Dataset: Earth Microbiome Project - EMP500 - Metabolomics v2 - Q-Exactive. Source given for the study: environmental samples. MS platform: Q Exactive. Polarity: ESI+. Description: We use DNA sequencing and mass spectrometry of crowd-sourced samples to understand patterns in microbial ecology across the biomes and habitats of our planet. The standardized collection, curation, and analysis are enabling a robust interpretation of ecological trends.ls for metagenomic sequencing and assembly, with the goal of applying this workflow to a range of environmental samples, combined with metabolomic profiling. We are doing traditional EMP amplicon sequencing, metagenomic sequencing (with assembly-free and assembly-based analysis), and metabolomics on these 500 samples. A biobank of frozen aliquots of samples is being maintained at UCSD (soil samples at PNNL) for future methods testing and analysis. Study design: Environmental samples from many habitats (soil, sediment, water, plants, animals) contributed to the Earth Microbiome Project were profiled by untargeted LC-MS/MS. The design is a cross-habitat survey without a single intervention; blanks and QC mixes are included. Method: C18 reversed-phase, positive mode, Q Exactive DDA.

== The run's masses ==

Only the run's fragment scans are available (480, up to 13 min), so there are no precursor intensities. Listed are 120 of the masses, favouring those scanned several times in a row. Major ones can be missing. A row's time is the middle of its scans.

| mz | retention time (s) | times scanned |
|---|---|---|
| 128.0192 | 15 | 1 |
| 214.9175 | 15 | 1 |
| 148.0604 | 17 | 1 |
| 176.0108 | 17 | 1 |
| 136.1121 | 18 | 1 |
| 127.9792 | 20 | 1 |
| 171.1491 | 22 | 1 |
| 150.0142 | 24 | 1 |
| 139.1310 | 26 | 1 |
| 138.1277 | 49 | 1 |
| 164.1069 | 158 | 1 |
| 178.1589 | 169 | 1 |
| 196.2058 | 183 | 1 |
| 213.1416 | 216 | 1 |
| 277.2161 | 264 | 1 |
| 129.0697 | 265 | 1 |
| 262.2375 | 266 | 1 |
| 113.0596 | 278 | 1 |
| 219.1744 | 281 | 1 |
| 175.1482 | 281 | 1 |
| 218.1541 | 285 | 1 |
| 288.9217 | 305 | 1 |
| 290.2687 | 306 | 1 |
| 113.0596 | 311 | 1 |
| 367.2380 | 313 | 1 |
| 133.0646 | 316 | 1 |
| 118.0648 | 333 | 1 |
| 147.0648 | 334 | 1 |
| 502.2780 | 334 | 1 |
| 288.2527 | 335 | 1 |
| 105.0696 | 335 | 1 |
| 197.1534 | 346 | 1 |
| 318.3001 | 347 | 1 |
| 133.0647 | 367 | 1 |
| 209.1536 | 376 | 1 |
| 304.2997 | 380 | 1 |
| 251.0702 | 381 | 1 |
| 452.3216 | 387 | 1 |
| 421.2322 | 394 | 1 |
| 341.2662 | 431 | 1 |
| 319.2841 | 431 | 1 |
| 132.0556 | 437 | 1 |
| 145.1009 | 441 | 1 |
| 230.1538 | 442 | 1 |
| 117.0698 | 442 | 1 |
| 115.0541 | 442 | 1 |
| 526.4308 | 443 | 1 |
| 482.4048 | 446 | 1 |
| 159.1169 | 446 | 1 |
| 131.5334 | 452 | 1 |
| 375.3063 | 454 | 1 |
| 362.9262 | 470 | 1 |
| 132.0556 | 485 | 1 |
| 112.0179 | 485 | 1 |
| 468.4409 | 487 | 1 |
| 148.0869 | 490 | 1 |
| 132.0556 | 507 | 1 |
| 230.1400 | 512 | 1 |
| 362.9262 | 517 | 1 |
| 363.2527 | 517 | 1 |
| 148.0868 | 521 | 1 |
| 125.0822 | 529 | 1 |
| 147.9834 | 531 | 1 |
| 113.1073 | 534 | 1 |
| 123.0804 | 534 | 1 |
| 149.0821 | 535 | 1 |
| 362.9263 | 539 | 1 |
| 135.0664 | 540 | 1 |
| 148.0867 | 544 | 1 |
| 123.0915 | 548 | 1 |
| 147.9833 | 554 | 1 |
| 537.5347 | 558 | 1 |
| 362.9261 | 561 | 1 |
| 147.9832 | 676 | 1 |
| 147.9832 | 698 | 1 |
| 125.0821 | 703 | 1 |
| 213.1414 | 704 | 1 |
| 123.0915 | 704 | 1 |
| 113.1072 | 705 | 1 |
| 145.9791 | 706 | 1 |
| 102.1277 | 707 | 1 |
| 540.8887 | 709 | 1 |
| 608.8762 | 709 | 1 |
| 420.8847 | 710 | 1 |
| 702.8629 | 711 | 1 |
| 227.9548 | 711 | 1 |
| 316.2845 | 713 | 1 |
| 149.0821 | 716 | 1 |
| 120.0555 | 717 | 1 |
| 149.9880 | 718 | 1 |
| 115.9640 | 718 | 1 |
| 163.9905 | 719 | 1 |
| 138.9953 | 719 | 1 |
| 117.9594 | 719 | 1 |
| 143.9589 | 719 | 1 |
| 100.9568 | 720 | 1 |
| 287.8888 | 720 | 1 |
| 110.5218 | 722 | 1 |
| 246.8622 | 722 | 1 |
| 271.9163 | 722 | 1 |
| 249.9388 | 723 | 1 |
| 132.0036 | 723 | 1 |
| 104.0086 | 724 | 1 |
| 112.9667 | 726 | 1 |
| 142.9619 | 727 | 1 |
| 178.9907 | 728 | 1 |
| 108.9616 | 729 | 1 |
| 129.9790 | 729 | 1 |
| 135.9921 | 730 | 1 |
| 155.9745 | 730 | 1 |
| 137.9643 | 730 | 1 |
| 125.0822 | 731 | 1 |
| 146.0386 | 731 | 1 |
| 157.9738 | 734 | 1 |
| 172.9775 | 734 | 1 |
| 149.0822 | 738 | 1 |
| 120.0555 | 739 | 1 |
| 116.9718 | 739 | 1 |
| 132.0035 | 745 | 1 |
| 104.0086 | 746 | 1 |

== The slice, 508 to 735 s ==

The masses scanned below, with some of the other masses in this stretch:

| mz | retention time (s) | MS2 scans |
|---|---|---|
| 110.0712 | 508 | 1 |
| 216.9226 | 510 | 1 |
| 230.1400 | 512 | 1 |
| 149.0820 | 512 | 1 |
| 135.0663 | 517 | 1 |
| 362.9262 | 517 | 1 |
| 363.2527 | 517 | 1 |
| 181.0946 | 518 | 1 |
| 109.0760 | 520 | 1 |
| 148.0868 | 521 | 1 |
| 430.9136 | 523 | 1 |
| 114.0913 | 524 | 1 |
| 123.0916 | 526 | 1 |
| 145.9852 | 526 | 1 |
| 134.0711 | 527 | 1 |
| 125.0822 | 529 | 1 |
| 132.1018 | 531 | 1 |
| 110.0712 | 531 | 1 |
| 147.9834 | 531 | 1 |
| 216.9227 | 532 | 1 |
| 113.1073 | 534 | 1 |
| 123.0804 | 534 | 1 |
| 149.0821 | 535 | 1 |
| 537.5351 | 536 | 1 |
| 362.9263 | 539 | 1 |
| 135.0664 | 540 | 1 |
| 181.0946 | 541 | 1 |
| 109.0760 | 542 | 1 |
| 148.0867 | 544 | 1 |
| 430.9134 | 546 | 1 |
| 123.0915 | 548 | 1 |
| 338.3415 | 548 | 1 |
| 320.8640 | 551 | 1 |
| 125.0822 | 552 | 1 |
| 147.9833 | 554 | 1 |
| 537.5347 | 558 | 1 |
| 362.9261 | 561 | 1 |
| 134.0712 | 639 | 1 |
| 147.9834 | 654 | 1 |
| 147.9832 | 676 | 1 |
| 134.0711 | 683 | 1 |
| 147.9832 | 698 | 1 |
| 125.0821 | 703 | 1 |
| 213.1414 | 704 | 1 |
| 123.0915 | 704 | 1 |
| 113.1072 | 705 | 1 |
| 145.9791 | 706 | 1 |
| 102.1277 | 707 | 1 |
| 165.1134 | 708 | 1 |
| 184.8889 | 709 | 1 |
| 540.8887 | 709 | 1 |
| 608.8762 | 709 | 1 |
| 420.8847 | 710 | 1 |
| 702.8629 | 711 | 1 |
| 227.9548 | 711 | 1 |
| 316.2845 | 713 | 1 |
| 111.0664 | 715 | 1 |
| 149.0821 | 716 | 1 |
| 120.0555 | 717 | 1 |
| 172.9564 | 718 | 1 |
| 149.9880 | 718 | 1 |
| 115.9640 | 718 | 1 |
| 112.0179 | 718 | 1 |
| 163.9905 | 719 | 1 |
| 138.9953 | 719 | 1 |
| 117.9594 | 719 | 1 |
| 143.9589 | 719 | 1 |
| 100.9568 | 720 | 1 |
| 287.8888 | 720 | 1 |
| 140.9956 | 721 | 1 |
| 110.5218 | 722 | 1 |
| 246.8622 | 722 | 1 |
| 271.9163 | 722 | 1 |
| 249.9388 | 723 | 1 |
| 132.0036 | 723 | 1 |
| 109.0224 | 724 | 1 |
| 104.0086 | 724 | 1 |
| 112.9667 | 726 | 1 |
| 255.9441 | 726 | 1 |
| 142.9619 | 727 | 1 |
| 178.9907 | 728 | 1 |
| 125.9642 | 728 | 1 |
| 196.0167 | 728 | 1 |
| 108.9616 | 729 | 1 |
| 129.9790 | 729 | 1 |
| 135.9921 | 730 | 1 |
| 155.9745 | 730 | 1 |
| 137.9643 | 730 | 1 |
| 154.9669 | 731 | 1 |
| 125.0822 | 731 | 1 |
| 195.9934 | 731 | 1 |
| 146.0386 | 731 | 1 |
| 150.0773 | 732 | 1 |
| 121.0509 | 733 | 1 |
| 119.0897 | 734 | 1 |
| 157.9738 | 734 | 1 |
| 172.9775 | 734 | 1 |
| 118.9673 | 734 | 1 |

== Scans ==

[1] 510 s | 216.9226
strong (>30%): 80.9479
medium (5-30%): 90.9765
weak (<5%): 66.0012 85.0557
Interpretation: Probably not a sample metabolite as such: salt cluster ion, C2O2ClF3Na3+.

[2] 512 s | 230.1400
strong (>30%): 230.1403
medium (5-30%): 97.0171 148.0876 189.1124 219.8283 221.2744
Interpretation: Composition C12H16N5+; not identified further. This scan alone may not settle the call.

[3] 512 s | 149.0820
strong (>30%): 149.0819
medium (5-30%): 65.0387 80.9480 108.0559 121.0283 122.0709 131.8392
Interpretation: Composition C7H9N4+; not identified further.

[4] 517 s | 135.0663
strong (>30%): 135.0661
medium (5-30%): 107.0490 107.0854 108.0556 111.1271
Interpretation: Likely formula C6H6N4 ([M+H]+, ion C6H7N4+).

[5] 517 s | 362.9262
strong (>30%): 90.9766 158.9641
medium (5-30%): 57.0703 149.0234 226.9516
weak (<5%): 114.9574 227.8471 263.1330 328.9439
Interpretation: Likely salt cluster ion.

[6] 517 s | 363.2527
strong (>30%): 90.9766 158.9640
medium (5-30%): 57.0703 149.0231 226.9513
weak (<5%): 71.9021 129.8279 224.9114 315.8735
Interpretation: Composition C20H36NaO4+; not identified further. Some main peaks are unassigned, so the spectrum may be mixed.

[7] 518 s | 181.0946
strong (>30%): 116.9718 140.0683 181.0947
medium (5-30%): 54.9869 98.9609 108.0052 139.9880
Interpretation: Ion formula probably C7H14N2NaO2+. Some main peaks are unassigned, so the spectrum may be mixed.

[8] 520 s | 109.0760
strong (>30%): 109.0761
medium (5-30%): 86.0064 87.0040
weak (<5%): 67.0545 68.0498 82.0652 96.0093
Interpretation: Likely formula C6H8N2 ([M+H]+, ion C6H9N2+).

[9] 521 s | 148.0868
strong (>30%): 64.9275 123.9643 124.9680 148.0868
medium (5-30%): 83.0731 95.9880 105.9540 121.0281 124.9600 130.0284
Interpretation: Composition C8H10N3+; not identified further. This scan alone may not settle the call. Some main peaks are unassigned, so the spectrum may be mixed.

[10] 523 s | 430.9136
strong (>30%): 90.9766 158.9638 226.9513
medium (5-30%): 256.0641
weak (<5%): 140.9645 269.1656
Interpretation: Likely salt cluster ion.

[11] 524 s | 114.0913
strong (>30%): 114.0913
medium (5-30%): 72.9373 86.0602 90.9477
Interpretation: Likely formula C6H11NO ([M+H]+, ion C6H12NO+).

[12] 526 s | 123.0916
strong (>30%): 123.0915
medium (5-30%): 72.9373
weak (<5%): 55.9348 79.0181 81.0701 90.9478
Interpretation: Composition C7H11N2+; not identified further. This scan alone may not settle the call.

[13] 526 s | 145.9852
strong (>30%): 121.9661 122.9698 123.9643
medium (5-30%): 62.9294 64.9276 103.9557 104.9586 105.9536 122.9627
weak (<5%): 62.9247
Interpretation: Likely inorganic or metal-containing ion.

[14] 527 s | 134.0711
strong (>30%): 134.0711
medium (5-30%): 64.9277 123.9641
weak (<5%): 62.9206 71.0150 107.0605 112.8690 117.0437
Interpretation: Composition C7H8N3+; not identified further.

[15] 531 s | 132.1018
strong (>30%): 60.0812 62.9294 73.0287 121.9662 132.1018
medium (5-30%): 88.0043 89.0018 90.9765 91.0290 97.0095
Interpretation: Likely formula C6H14NO2 ([M]+, ion C6H14NO2+).

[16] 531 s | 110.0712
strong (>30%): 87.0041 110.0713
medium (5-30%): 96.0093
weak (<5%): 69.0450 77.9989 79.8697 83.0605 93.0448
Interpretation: Likely formula C5H7N3 ([M+H]+, ion C5H8N3+).

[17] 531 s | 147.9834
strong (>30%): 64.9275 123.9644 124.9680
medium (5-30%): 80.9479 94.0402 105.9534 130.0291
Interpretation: Likely inorganic or metal-containing ion.

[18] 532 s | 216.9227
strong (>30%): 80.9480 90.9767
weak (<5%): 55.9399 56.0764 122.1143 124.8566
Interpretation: Likely inorganic or metal-containing ion.

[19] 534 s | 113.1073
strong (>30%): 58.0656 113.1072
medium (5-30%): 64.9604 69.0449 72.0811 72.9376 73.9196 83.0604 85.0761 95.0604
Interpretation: Likely formula C6H12N2 ([M+H]+, ion C6H13N2+). Likely class: Organonitrogen compounds.
Structure candidates for C6H13N2 [M]+, most likely first:
  cyanomethyl-ethyl-dimethylazanium, CC[N+](C)(C)CC#N, p=0.15
  something else, p=0.85
Fragment ions:
  113.1072 precursor
  85.0761 C4H9N2+ (loss of C2H4)
  83.0604 C4H7N2+ (loss of C2H6)
  72.0811 C4H10N+ (loss of C2H3N)
  69.0449 C3H5N2+ (loss of C3H8)
  58.0656 C3H8N+ (loss of C3H5N)

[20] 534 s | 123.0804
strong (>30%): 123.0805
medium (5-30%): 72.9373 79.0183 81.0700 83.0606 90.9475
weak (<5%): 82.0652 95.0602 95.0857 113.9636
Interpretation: Likely formula C8H10O ([M+H]+, ion C8H11O+).

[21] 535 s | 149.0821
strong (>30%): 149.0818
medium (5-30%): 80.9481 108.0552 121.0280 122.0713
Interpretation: Composition C7H9N4+; not identified further. This scan alone may not settle the call.

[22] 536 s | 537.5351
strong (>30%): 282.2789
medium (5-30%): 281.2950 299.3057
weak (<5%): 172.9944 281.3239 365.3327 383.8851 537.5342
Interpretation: Likely N-[2-(hexadecanoylamino)ethyl]hexadecanamide, CCCCCCCCCCCCCCCC(=O)NCCNC(=O)CCCCCCCCCCCCCCC or a close isomer (C34H68N2O2, [M+H]+). Likely class: Fatty Acyls.
Fragment ions:
  537.5342 precursor
  299.3057 C18H39N2O+
  282.2789 C18H36NO+
  281.2950 C18H37N2+

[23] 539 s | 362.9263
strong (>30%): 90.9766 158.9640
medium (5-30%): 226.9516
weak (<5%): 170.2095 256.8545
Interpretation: Likely salt cluster ion.

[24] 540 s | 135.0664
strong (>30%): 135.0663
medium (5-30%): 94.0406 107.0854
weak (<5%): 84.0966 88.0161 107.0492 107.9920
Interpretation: Ion formula probably C6H7N4+.

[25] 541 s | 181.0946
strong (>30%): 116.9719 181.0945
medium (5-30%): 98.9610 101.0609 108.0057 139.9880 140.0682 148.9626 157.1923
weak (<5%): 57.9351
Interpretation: Ion formula probably C7H14N2NaO2+. Some main peaks are unassigned, so the spectrum may be mixed.

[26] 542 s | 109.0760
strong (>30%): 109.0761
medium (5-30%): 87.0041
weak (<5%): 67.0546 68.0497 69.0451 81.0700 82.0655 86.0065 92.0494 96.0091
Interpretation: Likely formula C6H8N2 ([M+H]+, ion C6H9N2+).

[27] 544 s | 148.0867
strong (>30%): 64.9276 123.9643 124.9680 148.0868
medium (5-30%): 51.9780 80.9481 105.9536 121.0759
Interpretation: Ion formula probably C8H10N3+. Some main peaks are unassigned, so the spectrum may be mixed.

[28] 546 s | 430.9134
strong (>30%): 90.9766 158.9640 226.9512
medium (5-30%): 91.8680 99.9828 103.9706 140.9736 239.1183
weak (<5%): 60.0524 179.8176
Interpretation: Likely salt cluster ion.

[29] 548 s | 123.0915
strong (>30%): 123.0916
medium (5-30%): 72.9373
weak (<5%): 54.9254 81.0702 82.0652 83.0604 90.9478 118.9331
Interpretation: Composition C7H11N2+; not identified further. This scan alone may not settle the call.

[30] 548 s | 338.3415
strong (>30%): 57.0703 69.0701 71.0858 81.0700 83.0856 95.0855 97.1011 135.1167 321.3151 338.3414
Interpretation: Likely formula C22H43NO ([M+H]+, ion C22H44NO+). Likely class: Fatty Acyls.
Fragment ions:
  338.3414 precursor
  321.3151 C22H41O+ (loss of NH3)
  135.1167 C10H15+
  97.1011 C7H13+
  95.0855 C7H11+
  83.0856 C6H11+
  81.0700 C6H9+
  71.0858 C5H11+
  69.0701 C5H9+
  57.0703 C4H9+

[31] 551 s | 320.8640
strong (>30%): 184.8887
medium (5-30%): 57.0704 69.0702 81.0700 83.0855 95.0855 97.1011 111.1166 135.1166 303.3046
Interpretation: Small ions: 111.1166 C8H15+, 97.1011 C7H13+, 95.0855 C7H11+, 83.0855 C6H11+, 81.0700 C6H9+, 69.0702 C5H9+, 57.0704 C4H9+.

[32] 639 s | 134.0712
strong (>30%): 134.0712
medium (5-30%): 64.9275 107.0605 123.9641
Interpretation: Composition C7H8N3+; not identified further.

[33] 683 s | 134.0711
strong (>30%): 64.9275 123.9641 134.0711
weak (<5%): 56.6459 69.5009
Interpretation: Composition C7H8N3+; not identified further. This scan alone may not settle the call.

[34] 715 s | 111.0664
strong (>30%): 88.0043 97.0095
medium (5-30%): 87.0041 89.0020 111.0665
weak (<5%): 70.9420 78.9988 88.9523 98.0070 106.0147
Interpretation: Ion formula probably C4H7N4+. The call may need more than this one scan. Some main peaks are unassigned, so the spectrum may be mixed.

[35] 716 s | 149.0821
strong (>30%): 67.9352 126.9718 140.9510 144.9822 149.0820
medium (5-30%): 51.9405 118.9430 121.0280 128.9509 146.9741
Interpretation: Likely inorganic or metal-containing ion.

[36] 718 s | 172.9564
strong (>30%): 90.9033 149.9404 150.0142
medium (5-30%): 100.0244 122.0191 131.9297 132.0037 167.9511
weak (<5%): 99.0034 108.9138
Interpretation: Probably not a sample metabolite as such: iron adduct ion, FeC4H6N2Cl+.

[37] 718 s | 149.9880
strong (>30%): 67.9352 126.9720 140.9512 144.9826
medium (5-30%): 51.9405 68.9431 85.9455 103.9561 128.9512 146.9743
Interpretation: Likely inorganic or metal-containing ion.

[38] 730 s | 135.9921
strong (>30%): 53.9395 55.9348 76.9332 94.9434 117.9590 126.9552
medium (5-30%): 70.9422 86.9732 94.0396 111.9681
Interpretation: Likely inorganic or metal-containing ion.

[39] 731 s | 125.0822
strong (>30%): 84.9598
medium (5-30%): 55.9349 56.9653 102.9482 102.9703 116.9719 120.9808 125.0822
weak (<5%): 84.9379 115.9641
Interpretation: Likely inorganic or metal-containing ion.

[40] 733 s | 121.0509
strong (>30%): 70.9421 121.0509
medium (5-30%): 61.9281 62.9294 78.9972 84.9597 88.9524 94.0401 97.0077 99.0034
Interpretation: Ion formula probably C5H5N4+.

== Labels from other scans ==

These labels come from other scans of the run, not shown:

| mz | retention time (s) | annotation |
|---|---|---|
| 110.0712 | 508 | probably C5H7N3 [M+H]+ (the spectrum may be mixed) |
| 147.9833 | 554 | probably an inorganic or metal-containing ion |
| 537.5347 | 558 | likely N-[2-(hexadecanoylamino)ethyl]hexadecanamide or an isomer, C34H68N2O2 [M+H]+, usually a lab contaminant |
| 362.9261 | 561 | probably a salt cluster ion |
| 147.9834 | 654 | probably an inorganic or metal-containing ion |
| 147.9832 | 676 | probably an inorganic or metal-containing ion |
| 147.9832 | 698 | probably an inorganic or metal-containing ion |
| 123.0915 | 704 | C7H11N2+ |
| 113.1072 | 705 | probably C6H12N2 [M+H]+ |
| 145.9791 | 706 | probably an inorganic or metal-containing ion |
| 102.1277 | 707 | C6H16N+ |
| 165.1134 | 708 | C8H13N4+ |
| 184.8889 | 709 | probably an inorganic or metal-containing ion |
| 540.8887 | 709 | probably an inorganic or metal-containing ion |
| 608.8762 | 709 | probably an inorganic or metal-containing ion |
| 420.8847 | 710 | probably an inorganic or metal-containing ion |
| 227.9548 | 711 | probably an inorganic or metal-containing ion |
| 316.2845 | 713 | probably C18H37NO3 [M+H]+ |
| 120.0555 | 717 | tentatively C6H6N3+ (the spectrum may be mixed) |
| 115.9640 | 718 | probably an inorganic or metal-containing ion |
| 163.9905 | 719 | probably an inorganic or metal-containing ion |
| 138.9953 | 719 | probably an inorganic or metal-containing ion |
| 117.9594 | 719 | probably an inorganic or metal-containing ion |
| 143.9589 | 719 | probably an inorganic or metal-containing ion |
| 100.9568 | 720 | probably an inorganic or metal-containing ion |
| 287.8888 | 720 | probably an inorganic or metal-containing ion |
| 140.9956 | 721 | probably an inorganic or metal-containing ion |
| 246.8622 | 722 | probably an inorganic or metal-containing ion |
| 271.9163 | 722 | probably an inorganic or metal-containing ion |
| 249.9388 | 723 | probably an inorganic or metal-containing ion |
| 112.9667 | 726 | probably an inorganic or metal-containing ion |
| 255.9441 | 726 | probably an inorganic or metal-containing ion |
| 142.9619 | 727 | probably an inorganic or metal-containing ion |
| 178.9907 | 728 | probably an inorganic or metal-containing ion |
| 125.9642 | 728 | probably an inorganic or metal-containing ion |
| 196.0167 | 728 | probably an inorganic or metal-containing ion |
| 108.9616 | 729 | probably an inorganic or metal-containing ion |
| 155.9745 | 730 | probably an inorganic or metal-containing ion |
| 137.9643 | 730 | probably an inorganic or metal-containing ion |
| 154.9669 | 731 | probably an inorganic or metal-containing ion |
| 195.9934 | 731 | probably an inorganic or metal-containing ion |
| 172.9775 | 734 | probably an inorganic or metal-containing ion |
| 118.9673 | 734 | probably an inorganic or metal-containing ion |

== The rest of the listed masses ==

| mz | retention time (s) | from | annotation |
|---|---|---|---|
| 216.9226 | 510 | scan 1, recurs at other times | probably a salt cluster ion (perhaps background, or a peak's tail) |
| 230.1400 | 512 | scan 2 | probably C12H16N5+ |
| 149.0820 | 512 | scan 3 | probably C7H9N4+ |
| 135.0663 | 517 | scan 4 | probably C6H6N4 [M+H]+ |
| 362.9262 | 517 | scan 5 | probably a salt cluster ion |
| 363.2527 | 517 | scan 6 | probably C20H36NaO4+ (the spectrum may be mixed) |
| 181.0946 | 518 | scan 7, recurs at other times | tentatively C7H14N2NaO2+ (the spectrum may be mixed) (perhaps background, or a peak's tail) |
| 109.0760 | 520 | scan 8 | probably C6H8N2 [M+H]+ |
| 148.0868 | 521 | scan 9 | probably C8H10N3+ (the spectrum may be mixed) |
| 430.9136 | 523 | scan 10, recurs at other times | probably a salt cluster ion (perhaps background, or a peak's tail) |
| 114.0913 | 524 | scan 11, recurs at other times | probably C6H11NO [M+H]+ (perhaps background, or a peak's tail) |
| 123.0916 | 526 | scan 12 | probably C7H11N2+ |
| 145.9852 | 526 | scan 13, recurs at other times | probably an inorganic or metal-containing ion (perhaps background, or a peak's tail) |
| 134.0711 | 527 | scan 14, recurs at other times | probably C7H8N3+ (perhaps background, or a peak's tail) |
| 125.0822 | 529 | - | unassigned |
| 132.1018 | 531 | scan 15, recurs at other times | probably C6H14NO2 [M]+ (perhaps background, or a peak's tail) |
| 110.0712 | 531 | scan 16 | probably C5H7N3 [M+H]+ |
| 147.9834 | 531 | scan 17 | probably an inorganic or metal-containing ion |
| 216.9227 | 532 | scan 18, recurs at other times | probably an inorganic or metal-containing ion (perhaps background, or a peak's tail) |
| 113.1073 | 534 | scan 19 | probably C6H12N2 [M+H]+ |
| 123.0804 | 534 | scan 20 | probably C8H10O [M+H]+ |
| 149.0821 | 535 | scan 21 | probably C7H9N4+ |
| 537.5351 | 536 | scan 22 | likely N-[2-(hexadecanoylamino)ethyl]hexadecanamide or an isomer, C34H68N2O2 [M+H]+, usually a lab contaminant |
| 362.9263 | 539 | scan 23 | probably a salt cluster ion |
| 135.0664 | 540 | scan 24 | tentatively C6H7N4+ |
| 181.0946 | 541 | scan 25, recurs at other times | tentatively C7H14N2NaO2+ (the spectrum may be mixed) (perhaps background, or a peak's tail) |
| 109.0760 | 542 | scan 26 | probably C6H8N2 [M+H]+ |
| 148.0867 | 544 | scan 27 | tentatively C8H10N3+ (the spectrum may be mixed) |
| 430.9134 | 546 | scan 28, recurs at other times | probably a salt cluster ion (perhaps background, or a peak's tail) |
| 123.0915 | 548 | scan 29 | probably C7H11N2+ |
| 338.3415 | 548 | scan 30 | probably C22H43NO [M+H]+ |
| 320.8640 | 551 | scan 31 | unassigned |
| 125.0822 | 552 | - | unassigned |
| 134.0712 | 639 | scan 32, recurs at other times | probably C7H8N3+ (perhaps background, or a peak's tail) |
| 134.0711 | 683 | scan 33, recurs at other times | probably C7H8N3+ (perhaps background, or a peak's tail) |
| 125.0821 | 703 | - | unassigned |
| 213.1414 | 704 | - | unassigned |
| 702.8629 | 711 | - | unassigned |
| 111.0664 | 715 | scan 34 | tentatively C4H7N4+ (the spectrum may be mixed) |
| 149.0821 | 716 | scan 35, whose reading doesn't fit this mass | unassigned |
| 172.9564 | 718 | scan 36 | probably an iron adduct ion |
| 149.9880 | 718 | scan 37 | probably an inorganic or metal-containing ion |
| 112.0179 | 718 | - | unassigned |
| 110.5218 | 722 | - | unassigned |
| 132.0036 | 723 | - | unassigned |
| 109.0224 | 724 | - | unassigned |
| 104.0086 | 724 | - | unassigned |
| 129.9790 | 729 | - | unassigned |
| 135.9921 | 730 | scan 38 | probably an inorganic or metal-containing ion |
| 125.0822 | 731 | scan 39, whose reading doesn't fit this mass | unassigned |
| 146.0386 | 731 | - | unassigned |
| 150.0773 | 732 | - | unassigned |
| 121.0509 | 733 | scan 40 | tentatively C5H5N4+ |
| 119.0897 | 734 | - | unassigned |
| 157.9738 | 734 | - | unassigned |